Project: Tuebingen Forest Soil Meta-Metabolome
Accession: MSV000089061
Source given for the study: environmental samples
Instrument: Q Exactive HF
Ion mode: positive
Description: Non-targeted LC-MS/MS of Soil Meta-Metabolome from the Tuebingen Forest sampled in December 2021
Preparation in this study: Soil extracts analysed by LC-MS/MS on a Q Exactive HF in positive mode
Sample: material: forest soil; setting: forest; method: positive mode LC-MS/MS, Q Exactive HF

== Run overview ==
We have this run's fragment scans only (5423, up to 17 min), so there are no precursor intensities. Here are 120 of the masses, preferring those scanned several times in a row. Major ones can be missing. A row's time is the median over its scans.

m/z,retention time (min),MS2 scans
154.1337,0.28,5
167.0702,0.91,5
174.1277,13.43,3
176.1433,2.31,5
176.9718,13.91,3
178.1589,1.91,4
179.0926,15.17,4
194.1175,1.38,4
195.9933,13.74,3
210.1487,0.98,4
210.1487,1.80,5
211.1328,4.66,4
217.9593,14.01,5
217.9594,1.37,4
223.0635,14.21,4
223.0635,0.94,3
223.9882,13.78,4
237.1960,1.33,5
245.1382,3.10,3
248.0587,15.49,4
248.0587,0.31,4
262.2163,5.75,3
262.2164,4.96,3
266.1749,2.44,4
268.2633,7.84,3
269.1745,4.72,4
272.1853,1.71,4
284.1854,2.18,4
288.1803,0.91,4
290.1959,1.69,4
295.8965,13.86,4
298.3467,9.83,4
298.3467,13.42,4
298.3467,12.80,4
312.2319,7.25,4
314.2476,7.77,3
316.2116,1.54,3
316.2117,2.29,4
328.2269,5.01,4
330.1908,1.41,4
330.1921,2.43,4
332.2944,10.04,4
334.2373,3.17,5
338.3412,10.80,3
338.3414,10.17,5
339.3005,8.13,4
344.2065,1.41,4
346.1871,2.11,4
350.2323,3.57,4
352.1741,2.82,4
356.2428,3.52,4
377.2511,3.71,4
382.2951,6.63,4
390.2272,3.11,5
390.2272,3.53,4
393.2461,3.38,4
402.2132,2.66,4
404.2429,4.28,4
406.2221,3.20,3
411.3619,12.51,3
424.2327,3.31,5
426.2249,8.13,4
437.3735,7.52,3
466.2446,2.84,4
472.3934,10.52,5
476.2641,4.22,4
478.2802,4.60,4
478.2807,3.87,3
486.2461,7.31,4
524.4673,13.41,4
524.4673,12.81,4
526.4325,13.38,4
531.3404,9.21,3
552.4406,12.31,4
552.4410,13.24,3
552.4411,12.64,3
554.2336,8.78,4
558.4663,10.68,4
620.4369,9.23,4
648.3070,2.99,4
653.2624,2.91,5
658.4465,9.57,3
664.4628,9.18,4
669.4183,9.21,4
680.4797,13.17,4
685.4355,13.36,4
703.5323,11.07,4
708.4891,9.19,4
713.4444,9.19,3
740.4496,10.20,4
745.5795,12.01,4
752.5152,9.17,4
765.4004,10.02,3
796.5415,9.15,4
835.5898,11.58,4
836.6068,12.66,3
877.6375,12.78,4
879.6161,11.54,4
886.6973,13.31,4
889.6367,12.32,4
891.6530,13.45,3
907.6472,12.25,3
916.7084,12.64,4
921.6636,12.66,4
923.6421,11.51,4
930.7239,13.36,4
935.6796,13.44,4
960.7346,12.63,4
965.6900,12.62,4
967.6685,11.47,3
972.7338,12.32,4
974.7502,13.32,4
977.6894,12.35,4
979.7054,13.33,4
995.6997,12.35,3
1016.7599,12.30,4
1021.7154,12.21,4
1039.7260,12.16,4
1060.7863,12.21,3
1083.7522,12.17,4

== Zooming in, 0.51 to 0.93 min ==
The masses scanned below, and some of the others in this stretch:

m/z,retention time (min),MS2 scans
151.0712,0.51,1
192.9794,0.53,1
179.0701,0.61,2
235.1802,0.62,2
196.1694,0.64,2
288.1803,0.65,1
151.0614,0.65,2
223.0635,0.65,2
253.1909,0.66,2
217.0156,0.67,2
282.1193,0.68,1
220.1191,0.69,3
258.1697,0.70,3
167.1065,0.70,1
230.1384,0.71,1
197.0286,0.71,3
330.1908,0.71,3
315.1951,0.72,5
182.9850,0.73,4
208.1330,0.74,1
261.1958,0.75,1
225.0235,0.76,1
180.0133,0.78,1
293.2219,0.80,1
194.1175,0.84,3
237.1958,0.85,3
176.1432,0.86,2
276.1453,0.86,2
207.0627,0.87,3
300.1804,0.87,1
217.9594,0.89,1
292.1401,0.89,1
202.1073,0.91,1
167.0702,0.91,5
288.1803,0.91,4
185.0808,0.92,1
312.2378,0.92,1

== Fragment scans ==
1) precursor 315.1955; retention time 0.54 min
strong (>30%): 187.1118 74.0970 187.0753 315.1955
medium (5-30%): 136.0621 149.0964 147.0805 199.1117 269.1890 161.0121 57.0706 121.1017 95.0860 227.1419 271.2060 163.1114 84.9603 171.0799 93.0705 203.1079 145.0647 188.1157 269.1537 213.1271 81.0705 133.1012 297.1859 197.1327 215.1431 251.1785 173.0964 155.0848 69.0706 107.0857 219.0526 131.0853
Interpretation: [M+H]+ of C20H26O3; a weak lead is CC(C)c1ccc2c(c1)C(=O)CC1C(C)(C(=O)O)CCCC21C or something close to it. Estimated probability 0.52.
Chance of each structure for C20H26O3 [M+H]+:
CC(C)c1ccc2c(c1)C(=O)CC1C(C)(C(=O)O)CCCC21C 0.13
CC(C)c1ccc2c(c1)C(=O)CC1C(C)(OC=O)CCCC21C 0.08
12-Oxograndiflorenic acid, C=C1CC23CCC4C(C)(C(=O)O)CCCC4(C)C2=CC(=O)C1C3 0.05
other 0.74
Assigned peaks:
57.0706 = C4H9+
69.0706 = C5H9+
81.0705 = C6H9+
93.0705 = C7H9+
95.0860 = C7H11+
107.0857 = C8H11+
145.0647 = C10H9O+
147.0805 = C10H11O+
149.0964 = C10H13O+
155.0848 = C12H11+
163.1114 = C11H15O+
171.0799 = C12H11O+
173.0964 = C12H13O+
187.0753 = C12H11O2+
187.1118 = C13H15O+
197.1327 = C15H17+
199.1117 = C14H15O+
203.1079 = C13H15O2+
213.1271 = C15H17O+
215.1431 = C15H19O+
269.1537 = C18H21O2+
271.2060 = C19H27O+
297.1859 = C20H25O2+
315.1955 = precursor

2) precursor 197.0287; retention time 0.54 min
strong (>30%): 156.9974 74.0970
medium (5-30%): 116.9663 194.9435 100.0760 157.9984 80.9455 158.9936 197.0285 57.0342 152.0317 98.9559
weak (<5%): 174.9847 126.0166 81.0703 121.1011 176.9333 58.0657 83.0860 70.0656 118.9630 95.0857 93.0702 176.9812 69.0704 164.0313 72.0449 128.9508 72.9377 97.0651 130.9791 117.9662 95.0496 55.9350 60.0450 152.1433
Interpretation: Reads as inorganic or metal-containing ion. A better scan would help confirm this. Estimated probability 0.78.

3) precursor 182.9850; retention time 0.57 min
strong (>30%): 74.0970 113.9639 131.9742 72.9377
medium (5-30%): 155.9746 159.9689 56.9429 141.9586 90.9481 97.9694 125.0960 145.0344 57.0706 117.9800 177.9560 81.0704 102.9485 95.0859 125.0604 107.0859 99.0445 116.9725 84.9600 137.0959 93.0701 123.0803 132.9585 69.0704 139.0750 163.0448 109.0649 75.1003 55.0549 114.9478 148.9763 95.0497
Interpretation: Reads as inorganic or metal-containing ion. Estimated probability 0.80.

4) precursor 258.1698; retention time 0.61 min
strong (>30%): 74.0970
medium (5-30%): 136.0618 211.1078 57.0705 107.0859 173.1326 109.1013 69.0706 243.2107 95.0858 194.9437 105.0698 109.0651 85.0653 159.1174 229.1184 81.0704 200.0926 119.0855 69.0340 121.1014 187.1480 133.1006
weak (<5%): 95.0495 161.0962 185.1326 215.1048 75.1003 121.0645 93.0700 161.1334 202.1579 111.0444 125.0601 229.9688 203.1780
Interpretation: Tentative composition C13H24NO4+. Estimated probability 0.85.
Assigned peaks:
57.0705 = C4H9+
69.0340 = C4H5O+
69.0706 = C5H9+
81.0704 = C6H9+
85.0653 = C5H9O+
93.0700 = C7H9+
95.0495 = C6H7O+
95.0858 = C7H11+
105.0698 = C8H9+
107.0859 = C8H11+
109.0651 = C7H9O+
109.1013 = C8H13+
111.0444 = C6H7O2+
119.0855 = C9H11+
121.0645 = C8H9O+
125.0601 = C7H9O2+
161.0962 = C11H13O+
161.1334 = C12H17+
200.0926 = C9H14NO4+

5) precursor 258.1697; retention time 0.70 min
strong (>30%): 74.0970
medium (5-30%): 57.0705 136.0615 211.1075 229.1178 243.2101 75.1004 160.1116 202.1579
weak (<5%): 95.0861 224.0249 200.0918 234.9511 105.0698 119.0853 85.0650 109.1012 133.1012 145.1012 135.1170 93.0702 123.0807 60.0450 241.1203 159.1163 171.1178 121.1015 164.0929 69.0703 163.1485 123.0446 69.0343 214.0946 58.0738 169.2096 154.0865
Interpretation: Tentative composition C13H24NO4+. Estimated probability 0.85.
Assigned peaks:
57.0705 = C4H9+
95.0861 = C7H11+
105.0698 = C8H9+
160.1116 = C11H14N+
200.0918 = C9H14NO4+

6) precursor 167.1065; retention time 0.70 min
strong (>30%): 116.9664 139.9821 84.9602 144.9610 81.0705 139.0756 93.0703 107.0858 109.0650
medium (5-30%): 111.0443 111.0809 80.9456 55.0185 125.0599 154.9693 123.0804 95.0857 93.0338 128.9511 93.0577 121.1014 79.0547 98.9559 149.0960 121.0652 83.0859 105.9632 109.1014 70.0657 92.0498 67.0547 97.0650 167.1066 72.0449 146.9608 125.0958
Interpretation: Precursor loses C2H4 to 139.0756, C3H6 to 125.0599, C4H8 to 111.0443, C2H4O2 to 107.0858. Low-mass fragments fit 149.0960 C10H13O+, 139.0756 C8H11O2+, 125.0958 C8H13O+, 125.0599 C7H9O2+, 123.0804 C8H11O+, 121.0652 C8H9O+, 111.0809 C7H11O+, 111.0443 C6H7O2+, 109.1014 C8H13+, 109.0650 C7H9O+, 107.0858 C8H11+, 97.0650 C6H9O+, 95.0857 C7H11+, 93.0703 C7H9+, 93.0338 C6H5O+, 92.0498 C6H6N+, 83.0859 C6H11+, 79.0547 C6H7+, 67.0547 C5H7+.

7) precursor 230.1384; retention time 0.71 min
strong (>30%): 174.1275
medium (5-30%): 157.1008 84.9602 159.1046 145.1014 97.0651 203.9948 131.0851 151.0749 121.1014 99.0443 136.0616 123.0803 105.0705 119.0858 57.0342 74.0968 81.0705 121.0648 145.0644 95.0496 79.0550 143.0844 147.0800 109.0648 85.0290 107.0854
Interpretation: Tentative composition C11H20NO4+. Much of the strong signal is not assigned to this ion.

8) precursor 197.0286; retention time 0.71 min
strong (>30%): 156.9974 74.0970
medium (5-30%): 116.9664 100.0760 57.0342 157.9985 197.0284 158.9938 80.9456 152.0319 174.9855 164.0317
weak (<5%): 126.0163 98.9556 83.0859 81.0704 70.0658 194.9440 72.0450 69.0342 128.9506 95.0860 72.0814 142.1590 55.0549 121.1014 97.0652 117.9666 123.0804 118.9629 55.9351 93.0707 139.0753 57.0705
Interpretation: Reads as inorganic or metal-containing ion. A better scan would help confirm this. Estimated probability 0.78.

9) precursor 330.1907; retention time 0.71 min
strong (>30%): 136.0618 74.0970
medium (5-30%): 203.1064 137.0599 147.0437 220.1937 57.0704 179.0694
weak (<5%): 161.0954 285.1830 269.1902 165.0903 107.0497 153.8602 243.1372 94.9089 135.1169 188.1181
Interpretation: Composition C16H28NO6+; not identified further. This ion alone may not settle the call. Estimated probability 0.95.
Assigned peaks:
57.0704 = C4H9+
74.0970 = C4H12N+
137.0599 = C8H9O2+
147.0437 = C9H7O2+
161.0954 = C11H13O+
203.1064 = C13H15O2+

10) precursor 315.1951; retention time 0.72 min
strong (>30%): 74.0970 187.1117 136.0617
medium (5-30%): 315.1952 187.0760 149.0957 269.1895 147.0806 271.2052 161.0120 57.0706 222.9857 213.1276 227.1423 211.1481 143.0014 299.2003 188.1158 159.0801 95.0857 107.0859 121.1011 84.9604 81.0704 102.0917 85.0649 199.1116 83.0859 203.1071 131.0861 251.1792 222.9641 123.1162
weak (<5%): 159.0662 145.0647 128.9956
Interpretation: C20H27O3+; most likely C20H26O3 as [M+H]+. No structure assigned. Estimated probability 0.81.
Chance of each structure for C20H26O3 [M+H]+:
CC(C)c1ccc2c(c1)C(=O)CC1C(C)(C(=O)O)CCCC21C 0.10
CC(C)c1ccc2c(c1)C(=O)CC1C(C)(OC=O)CCCC21C 0.04
other 0.86
Assigned peaks:
57.0706 = C4H9+
81.0704 = C6H9+
83.0859 = C6H11+
85.0649 = C5H9O+
95.0857 = C7H11+
107.0859 = C8H11+
145.0647 = C10H9O+
147.0806 = C10H11O+
149.0957 = C10H13O+
159.0801 = C11H11O+
187.0760 = C12H11O2+
187.1117 = C13H15O+
199.1116 = C14H15O+
203.1071 = C13H15O2+
211.1481 = C16H19+
213.1276 = C15H17O+
251.1792 = C19H23+
269.1895 = C19H25O+
271.2052 = C19H27O+
315.1952 = precursor

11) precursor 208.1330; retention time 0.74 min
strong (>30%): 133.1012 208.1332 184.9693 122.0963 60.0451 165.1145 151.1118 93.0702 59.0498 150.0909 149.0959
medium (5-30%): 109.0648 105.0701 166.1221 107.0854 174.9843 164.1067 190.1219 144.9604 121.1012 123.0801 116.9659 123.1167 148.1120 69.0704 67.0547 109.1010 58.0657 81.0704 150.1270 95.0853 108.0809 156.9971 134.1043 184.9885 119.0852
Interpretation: Composition C12H18NO2+; not identified further. Estimated probability 0.99.
Assigned peaks:
58.0657 = C3H8N+
59.0498 = C3H7O+
60.0451 = C2H6NO+
67.0547 = C5H7+
69.0704 = C5H9+
81.0704 = C6H9+
93.0702 = C7H9+
95.0853 = C7H11+
105.0701 = C8H9+
107.0854 = C8H11+
108.0809 = C7H10N+
109.0648 = C7H9O+
109.1010 = C8H13+
119.0852 = C9H11+
122.0963 = C8H12N+
123.0801 = C8H11O+
148.1120 = C10H14N+
149.0959 = C10H13O+
150.0909 = C9H12NO+
150.1270 = C10H16N+
151.1118 = C10H15O+
164.1067 = C10H14NO+
165.1145 = C10H15NO+•
166.1221 = C10H16NO+
190.1219 = C12H16NO+
208.1332 = precursor

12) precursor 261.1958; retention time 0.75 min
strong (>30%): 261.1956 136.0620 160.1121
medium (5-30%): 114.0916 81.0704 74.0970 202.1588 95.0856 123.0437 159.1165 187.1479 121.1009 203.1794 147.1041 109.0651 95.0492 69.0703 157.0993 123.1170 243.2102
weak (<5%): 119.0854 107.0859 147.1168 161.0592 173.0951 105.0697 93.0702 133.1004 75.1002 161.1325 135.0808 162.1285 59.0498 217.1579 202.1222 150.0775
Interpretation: C16H25N2O+; most likely C16H24N2O as [M+H]+. No structure assigned. A better scan would help confirm this. Estimated probability 0.89.
Chance of each structure for C16H24N2O [M+H]+:
CC(=O)NC(C)CCc1ccc2c(c1)CCCN2C (in silico) 0.07
CC1CC2CC3=C(CCC(=O)N3)C3(C1)NCCCC23 0.04
other 0.89
Assigned peaks:
59.0498 = C3H7O+
69.0703 = C5H9+
74.0970 = C4H12N+
81.0704 = C6H9+
93.0702 = C7H9+
95.0492 = C6H7O+
95.0856 = C7H11+
105.0697 = C8H9+
107.0859 = C8H11+
109.0651 = C7H9O+
114.0916 = C6H12NO+
119.0854 = C9H11+
135.0808 = C9H11O+
147.1041 = C10H13N+•
160.1121 = C11H14N+
161.1325 = C12H17+
162.1285 = C11H16N+
187.1479 = C14H19+
202.1222 = C13H16NO+
202.1588 = C14H20N+
203.1794 = C15H23+
261.1956 = precursor

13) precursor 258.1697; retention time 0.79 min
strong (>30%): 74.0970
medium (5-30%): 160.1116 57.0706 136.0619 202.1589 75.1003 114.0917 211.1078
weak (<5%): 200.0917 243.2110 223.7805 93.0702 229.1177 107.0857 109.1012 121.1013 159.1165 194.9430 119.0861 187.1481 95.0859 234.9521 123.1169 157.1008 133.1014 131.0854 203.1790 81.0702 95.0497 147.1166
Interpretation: Tentative composition C13H24NO4+. Estimated probability 0.85.
Assigned peaks:
57.0706 = C4H9+
160.1116 = C11H14N+
200.0917 = C9H14NO4+

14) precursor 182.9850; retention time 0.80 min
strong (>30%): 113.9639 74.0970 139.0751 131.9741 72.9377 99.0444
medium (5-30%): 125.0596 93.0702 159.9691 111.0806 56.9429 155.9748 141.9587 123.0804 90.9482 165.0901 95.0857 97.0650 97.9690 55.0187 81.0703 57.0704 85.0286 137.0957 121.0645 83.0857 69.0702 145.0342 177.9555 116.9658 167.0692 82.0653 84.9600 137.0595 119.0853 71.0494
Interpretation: Likely iron adduct ion: FeC5H7N2O2+. A better scan would help confirm this. Estimated probability 0.92.

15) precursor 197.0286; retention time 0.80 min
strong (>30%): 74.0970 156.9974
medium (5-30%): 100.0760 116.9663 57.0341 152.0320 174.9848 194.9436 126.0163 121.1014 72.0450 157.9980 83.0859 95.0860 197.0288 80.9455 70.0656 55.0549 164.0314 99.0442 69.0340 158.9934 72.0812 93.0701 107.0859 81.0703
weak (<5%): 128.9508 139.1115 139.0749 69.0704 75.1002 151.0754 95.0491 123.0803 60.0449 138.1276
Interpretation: Reads as inorganic or metal-containing ion. A better scan would help confirm this. Estimated probability 0.78.

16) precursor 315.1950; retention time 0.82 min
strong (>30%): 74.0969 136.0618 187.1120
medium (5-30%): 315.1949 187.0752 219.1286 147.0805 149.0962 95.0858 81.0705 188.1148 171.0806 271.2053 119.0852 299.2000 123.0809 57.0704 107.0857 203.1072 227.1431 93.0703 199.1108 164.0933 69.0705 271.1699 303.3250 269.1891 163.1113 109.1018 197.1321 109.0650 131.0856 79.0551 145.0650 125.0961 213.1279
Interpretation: C20H27O3+; most likely C20H26O3 as [M+H]+. No structure assigned. Much of the strong signal is not assigned to this ion.

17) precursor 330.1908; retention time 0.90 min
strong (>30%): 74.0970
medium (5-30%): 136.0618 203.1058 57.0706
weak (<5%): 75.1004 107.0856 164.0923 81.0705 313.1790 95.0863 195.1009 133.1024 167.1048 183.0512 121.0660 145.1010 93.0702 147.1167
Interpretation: Composition C16H28NO6+; not identified further. This ion alone may not settle the call. Estimated probability 0.94.
Assigned peaks:
57.0706 = C4H9+
74.0970 = C4H12N+

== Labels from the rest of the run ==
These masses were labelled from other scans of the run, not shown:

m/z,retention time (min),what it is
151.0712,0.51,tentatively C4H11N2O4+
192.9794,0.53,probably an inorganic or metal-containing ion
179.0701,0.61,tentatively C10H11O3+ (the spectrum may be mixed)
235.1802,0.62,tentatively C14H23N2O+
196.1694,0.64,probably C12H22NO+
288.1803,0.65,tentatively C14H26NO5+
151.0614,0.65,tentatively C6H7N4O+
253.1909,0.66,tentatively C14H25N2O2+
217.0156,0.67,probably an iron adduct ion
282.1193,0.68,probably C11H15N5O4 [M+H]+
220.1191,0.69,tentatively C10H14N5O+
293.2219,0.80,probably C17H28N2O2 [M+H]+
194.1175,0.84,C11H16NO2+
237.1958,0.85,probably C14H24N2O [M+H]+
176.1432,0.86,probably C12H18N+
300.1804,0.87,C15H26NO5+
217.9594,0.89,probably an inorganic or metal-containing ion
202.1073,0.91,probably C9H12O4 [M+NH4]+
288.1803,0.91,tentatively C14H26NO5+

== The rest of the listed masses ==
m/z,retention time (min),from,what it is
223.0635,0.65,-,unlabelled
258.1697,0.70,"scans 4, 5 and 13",tentatively C13H24NO4+
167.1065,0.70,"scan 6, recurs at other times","unlabelled (perhaps background, or a peak's tail)"
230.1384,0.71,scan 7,tentatively C11H20NO4+ (the spectrum may be mixed)
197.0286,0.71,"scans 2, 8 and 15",probably an inorganic or metal-containing ion
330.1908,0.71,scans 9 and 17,probably C16H28NO6+
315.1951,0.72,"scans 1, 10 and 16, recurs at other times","tentatively CC(C)c1ccc2c(c1)C(=O)CC1C(C)(C(=O)O)CCCC21C or an isomer, C20H26O3 [M+H]+ (perhaps background, or a peak's tail)"
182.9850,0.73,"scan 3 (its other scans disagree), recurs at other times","probably an inorganic or metal-containing ion (perhaps background, or a peak's tail)"
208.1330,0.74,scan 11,C12H18NO2+
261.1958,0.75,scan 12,probably C16H24N2O [M+H]+
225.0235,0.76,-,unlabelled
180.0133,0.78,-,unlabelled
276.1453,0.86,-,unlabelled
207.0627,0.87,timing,probably [M+Na]+ of the molecule that gives 202.1073 (C9H12O4)
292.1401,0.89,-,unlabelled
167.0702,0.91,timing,probably [M+H-H2O]+ of the molecule that gives 202.1073 (C9H12O4)
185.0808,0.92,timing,probably [M+H]+ of the molecule that gives 202.1073 (C9H12O4)
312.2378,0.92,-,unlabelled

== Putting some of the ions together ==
- At 0.91 min, 4 masses probably come from one molecule, C9H12O4: 202.1073 [M+NH4]+, 185.0808 [M+H]+, 207.0627 [M+Na]+ and 167.0702 [M+H-H2O]+.